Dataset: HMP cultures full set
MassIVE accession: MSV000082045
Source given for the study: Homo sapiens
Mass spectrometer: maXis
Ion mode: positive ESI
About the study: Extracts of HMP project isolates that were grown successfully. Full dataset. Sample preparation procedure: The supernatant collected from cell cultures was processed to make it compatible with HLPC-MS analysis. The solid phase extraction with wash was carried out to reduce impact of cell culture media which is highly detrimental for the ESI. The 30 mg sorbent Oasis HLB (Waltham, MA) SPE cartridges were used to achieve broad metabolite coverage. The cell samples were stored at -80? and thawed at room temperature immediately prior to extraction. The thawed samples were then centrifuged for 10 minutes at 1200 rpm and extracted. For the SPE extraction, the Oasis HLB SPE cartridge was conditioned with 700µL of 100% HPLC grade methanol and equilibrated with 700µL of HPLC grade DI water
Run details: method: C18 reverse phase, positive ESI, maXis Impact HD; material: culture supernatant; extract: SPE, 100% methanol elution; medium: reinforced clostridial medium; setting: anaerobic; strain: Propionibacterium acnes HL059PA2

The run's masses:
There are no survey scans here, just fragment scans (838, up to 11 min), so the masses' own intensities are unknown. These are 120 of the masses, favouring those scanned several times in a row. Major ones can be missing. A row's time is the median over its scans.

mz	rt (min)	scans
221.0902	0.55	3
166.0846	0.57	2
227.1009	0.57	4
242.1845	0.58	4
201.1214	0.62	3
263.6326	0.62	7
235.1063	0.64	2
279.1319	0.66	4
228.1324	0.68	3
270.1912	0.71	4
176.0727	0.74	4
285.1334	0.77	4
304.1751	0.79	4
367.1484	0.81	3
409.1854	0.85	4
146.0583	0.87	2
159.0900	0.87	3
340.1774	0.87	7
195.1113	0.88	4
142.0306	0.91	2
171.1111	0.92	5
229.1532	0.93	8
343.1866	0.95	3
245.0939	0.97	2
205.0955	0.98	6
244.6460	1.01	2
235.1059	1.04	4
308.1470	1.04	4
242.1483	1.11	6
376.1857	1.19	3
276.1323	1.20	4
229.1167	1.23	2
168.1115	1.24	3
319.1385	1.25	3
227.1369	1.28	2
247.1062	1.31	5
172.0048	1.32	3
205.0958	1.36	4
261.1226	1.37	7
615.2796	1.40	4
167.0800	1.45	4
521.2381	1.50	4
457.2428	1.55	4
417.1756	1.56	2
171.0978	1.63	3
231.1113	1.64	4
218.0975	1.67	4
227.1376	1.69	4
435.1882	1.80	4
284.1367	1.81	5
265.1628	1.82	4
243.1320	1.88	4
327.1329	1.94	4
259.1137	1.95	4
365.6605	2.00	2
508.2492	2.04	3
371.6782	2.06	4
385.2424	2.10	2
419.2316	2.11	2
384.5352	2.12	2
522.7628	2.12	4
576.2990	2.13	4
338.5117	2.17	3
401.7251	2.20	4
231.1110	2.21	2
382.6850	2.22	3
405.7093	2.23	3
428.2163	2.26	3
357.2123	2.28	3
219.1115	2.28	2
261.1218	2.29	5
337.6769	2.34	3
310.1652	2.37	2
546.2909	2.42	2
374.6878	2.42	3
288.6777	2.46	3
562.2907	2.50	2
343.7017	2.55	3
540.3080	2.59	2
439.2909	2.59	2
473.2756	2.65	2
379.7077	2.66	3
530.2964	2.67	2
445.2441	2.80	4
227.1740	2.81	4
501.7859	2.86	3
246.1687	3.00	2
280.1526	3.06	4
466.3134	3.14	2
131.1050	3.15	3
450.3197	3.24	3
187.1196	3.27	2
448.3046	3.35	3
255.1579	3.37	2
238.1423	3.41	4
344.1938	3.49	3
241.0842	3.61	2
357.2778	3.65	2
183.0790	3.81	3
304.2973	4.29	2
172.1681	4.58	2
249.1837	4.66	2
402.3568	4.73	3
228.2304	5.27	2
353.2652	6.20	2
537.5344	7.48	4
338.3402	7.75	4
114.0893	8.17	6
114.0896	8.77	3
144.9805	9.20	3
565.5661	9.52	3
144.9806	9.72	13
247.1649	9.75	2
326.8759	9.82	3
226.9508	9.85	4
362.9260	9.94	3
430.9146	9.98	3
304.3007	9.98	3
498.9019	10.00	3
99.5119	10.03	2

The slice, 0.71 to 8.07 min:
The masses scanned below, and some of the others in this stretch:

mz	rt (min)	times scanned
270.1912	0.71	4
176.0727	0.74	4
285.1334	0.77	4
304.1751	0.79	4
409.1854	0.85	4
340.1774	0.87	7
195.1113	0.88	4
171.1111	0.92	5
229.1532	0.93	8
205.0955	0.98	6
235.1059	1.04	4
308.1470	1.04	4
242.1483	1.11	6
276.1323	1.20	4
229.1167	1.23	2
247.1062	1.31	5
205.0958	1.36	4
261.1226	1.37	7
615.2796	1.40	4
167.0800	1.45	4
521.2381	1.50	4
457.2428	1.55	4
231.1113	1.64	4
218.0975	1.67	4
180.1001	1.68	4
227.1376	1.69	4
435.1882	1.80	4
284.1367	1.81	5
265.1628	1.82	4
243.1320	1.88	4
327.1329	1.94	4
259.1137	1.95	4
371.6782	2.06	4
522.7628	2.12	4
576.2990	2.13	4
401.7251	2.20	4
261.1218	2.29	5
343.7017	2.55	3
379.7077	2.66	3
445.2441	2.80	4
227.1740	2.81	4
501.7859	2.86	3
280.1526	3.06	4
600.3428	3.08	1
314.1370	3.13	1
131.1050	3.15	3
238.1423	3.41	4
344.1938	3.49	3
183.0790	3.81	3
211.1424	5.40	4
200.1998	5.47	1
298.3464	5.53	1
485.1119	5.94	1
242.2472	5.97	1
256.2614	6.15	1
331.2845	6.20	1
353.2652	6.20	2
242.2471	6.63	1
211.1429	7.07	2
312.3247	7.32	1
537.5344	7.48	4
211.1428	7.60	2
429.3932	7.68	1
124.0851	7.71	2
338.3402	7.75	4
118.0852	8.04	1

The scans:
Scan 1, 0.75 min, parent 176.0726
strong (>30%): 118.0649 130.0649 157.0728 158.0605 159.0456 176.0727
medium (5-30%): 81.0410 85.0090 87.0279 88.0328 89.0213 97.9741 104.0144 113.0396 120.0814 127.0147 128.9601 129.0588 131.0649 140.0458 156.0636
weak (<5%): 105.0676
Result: Best ion formula, uncertain: C7H14NO2S+. This scan alone may not settle the call.

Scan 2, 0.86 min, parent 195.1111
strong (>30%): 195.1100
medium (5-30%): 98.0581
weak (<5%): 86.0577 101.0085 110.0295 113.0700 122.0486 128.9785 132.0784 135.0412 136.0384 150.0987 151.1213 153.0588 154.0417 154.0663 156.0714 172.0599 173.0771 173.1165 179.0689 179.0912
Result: The ion at 98.0581 would be the monomer if this is a proton-bound dimer. Precursor loses CO2 to 151.1213, C3H9N to 136.0384.

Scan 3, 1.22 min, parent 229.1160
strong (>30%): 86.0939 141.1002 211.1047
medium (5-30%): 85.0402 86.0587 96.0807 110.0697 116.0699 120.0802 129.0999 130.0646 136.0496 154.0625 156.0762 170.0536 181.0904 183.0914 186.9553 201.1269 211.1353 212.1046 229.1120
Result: Best ion formula, uncertain: C5H17N4O6+. Possibly formed in the source.

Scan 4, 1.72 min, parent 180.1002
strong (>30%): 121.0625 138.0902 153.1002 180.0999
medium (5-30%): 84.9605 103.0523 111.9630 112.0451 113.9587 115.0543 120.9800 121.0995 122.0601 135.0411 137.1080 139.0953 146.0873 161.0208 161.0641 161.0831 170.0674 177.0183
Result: Precursor loses C2H2O to 138.0902.

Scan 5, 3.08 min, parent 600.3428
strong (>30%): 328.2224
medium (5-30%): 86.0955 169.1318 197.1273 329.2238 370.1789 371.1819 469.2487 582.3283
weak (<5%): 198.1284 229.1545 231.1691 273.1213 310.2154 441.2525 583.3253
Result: Best ion formula, uncertain: C28H50N5O7S+. Estimated probability 0.80.
Assigned peaks: 86.0955 C5H12N+; 197.1273 C10H17N2O2+; 328.2224 C16H30N3O4+; 370.1789 C17H28N3O4S+; 582.3283 C28H48N5O6S+ loss of H2O

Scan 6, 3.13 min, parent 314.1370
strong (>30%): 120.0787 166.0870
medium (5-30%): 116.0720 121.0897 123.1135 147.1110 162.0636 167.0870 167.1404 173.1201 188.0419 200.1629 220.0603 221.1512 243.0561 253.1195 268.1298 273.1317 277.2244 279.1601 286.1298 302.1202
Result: C18H20NO4+; most likely C18H19NO4 as [M+H]+. No structure assigned. Estimated probability 0.75. Class: Carboxylic acids and derivatives.
Assigned peaks: 166.0870 C9H12NO2+; 220.0603 C11H10NO4+ loss of C7H10
Candidates for C18H19NO4 [M+H]+, with the chance of each: O=C(CCc1ccc(O)cc1)NC(Cc1ccccc1)C(=O)O (0.15); 2-(3-phenoxypropanoylamino)-3-phenylpropanoic acid, O=C(CCOc1ccccc1)NC(Cc1ccccc1)C(=O)O (0.07); 2-[[2-(4-methoxyphenyl)acetyl]amino]-3-phenylpropanoic acid, COc1ccc(CC(=O)NC(Cc2ccccc2)C(=O)O)cc1 (0.04); something else (0.74)

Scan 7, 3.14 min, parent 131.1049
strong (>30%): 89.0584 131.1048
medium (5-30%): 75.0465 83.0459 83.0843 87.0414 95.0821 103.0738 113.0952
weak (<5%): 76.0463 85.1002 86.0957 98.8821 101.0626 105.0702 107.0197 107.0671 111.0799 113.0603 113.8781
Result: Precursor loses C2H4 to 103.0738, C3H6 to 89.0584. By mass alone: 89.0584 C4H9O2+, 83.0843 C6H11+. Often a marker: 89.0584 (polyethylene glycol unit); isomers are possible.

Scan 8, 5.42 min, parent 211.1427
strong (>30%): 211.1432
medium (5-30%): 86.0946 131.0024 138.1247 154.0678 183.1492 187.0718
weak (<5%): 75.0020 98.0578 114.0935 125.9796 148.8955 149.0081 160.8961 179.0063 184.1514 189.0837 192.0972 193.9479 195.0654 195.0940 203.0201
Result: Best ion formula, uncertain: C11H19N2O2+.

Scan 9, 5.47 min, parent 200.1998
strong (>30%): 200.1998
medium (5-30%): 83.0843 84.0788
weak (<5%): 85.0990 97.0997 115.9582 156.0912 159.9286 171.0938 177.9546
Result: Best ion formula, uncertain: C12H26NO+.

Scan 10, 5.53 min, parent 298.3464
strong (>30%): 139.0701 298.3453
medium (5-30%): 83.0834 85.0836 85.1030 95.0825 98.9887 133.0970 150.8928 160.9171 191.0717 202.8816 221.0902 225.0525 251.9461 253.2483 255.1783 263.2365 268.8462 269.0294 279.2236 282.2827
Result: Best ion formula, uncertain: C20H44N+. Some main peaks are unassigned, so the spectrum may be mixed.

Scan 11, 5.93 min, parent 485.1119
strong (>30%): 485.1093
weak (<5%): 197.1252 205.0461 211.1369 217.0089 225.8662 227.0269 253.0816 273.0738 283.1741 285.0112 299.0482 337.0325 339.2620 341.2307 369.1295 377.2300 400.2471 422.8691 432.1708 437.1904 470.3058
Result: Best ion formula, uncertain: C23H21F3N2NaO3S+. Another ion of the same compound would help confirm this.

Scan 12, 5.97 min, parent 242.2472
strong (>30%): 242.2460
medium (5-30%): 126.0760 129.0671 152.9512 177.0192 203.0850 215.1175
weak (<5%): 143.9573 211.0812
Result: Best ion formula, uncertain: C15H32NO+. This scan alone may not settle the call.

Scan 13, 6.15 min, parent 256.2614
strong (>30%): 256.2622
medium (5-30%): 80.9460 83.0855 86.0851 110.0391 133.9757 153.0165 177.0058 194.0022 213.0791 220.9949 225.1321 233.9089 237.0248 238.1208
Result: Best ion formula, uncertain: C16H34NO+. This scan alone may not settle the call.

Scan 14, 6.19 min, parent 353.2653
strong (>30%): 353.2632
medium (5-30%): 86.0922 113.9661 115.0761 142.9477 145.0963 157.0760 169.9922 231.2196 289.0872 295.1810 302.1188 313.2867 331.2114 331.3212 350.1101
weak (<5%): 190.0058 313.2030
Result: Ion formula C19H38NaO4+; adduct and structure open. Another ion of the same compound would help confirm this.

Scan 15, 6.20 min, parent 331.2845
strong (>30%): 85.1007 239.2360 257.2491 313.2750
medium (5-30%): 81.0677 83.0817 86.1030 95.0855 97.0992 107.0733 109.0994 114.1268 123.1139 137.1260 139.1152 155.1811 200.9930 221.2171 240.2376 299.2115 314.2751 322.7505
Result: Ion formula C19H39O4+; adduct and structure open. Some main peaks are unassigned, so the spectrum may be mixed.

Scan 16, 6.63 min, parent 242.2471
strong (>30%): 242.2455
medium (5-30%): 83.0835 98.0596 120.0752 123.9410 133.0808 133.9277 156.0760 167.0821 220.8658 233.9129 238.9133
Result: Best ion formula, uncertain: C15H32NO+. This scan alone may not settle the call.

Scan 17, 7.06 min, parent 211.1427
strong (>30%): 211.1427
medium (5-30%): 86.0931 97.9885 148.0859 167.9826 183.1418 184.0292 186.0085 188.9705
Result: Ion formula C11H19N2O2+; adduct and structure open. This scan alone may not settle the call.

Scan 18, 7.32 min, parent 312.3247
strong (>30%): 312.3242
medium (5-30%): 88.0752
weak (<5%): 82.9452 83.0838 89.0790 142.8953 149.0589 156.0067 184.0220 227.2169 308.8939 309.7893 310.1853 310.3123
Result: Best ion formula, uncertain: C20H42NO+.

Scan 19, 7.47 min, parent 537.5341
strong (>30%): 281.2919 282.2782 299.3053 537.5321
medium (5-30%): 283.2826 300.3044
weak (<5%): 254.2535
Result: Tentatively N-[2-(hexadecanoylamino)ethyl]hexadecanamide, CCCCCCCCCCCCCCCC(=O)NCCNC(=O)CCCCCCCCCCCCCCC or a related isomer (C34H68N2O2, [M+H]+). Estimated probability 0.63. Class: Fatty Acyls. This scan alone may not settle the call.
Assigned peaks: 282.2782 C18H36NO+; 299.3053 C18H39N2O+; 537.5321 precursor

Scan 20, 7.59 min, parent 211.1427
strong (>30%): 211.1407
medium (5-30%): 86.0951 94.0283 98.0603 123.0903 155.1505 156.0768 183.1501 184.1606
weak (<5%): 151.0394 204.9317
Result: By mass alone: 98.0603 C5H8NO+, 86.0951 C5H12N+. Often a marker: 86.0951 (leucine or isoleucine immonium); isomers are possible.

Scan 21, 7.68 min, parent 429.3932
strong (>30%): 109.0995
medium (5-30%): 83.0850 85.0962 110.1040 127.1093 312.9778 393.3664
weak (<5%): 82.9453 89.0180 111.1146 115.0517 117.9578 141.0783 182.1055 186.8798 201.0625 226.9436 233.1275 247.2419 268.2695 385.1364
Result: Best ion formula, uncertain: C26H53O4+. Another ion of the same compound would help confirm this. Some main peaks are unassigned, so the spectrum may be mixed.

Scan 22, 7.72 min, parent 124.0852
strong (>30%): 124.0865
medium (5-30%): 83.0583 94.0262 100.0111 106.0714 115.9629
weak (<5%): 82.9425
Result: Best ion formula, uncertain: C6H10N3+.

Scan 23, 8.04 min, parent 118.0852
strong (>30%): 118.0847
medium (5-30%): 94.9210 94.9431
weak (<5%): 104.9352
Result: Ion formula C5H12NO2+; adduct and structure open. This scan alone may not settle the call.

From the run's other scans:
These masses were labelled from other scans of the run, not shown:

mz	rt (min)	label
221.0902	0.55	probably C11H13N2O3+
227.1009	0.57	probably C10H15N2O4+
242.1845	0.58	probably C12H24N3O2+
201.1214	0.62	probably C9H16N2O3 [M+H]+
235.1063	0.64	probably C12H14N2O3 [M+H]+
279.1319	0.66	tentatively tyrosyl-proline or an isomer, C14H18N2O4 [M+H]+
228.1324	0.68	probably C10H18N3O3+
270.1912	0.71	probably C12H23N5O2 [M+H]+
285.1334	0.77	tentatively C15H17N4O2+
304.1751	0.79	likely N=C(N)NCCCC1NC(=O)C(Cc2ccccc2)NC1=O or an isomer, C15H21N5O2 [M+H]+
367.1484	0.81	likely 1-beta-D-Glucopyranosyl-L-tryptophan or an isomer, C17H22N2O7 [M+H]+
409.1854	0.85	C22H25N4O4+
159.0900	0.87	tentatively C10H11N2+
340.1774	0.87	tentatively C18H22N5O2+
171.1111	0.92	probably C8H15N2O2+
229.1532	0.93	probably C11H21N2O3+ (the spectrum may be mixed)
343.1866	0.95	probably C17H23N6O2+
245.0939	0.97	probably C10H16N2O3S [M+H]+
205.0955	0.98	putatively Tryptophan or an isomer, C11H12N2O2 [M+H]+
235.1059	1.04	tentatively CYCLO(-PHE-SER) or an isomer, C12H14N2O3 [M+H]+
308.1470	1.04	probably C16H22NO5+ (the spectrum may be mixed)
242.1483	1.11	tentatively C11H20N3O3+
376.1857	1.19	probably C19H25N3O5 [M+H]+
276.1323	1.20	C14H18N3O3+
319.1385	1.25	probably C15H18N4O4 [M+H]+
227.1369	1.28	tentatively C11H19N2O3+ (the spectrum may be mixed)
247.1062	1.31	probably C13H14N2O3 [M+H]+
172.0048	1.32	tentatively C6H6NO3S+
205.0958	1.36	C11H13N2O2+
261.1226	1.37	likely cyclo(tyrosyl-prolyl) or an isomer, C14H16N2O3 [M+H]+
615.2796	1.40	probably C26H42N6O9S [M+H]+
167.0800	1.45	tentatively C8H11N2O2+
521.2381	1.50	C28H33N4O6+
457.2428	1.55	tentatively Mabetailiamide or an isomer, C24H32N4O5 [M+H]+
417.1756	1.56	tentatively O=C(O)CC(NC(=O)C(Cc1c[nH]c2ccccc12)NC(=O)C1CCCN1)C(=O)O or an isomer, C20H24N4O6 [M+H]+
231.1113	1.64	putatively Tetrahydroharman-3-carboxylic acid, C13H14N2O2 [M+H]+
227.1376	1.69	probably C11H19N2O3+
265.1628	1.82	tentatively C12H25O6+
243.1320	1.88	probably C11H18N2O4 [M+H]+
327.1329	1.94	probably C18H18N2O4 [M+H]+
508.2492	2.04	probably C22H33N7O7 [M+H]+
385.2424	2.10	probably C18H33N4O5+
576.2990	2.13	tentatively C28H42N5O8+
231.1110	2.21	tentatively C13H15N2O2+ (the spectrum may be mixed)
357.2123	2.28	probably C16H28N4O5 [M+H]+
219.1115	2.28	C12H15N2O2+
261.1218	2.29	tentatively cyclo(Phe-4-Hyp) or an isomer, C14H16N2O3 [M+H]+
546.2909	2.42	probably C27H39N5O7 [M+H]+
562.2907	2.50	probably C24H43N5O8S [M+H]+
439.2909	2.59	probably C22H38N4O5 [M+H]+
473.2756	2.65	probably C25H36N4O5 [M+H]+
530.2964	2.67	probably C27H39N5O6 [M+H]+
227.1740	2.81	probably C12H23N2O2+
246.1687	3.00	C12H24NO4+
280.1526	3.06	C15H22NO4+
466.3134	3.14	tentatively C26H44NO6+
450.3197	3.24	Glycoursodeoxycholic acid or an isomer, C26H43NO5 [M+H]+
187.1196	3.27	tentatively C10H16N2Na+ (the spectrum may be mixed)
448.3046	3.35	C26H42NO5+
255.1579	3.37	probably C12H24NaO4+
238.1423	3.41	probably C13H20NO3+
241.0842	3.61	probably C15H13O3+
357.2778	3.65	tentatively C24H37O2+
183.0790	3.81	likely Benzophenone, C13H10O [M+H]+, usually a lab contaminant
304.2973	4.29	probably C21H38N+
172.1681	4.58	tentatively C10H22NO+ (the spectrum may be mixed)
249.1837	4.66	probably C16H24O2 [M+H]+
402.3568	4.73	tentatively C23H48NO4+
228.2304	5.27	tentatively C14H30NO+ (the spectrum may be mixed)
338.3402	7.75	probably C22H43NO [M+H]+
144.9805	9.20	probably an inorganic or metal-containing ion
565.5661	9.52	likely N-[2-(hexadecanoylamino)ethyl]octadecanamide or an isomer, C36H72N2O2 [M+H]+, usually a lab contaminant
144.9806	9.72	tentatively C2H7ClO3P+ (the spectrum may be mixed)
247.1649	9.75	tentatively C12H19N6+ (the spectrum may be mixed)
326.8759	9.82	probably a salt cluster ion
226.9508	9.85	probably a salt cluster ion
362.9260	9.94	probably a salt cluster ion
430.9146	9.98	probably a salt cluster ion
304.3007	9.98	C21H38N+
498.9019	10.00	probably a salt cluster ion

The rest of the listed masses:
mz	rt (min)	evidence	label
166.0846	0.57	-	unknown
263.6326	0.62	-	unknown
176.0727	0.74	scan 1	tentatively C7H14NO2S+
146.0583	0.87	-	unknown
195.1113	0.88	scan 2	unknown
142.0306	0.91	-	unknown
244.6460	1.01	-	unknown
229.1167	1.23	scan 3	tentatively C5H17N4O6+
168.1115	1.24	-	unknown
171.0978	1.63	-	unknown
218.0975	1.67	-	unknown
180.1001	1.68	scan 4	unknown
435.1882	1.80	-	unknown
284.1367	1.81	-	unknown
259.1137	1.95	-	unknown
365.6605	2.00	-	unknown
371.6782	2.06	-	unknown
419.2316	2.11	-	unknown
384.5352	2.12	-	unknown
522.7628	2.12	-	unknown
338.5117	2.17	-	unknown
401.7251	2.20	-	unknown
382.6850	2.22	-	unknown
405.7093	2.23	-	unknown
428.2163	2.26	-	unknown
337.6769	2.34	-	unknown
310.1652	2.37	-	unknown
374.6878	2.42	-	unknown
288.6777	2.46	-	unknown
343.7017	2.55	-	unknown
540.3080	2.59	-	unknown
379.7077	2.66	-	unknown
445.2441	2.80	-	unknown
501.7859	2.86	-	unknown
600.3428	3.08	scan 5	tentatively C28H50N5O7S+
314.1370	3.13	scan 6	probably C18H19NO4 [M+H]+
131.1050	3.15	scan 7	unknown
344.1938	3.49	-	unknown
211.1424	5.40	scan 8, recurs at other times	tentatively C11H19N2O2+ (perhaps background, or a peak's tail)
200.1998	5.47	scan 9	tentatively C12H26NO+
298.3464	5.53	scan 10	tentatively C20H44N+ (the spectrum may be mixed)
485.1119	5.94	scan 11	tentatively C23H21F3N2NaO3S+
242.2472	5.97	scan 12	tentatively C15H32NO+
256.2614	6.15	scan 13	tentatively C16H34NO+
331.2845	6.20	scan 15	probably C19H39O4+ (the spectrum may be mixed)
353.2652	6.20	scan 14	probably C19H38NaO4+
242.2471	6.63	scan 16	tentatively C15H32NO+
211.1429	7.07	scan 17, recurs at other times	probably C11H19N2O2+ (perhaps background, or a peak's tail)
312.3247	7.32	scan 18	tentatively C20H42NO+
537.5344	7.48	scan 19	tentatively N-[2-(hexadecanoylamino)ethyl]hexadecanamide or an isomer, C34H68N2O2 [M+H]+, usually a lab contaminant
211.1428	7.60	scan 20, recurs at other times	unknown (perhaps background, or a peak's tail)
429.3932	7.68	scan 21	tentatively C26H53O4+ (the spectrum may be mixed)
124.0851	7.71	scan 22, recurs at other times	tentatively C6H10N3+ (perhaps background, or a peak's tail)
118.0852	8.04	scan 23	probably C5H12NO2+
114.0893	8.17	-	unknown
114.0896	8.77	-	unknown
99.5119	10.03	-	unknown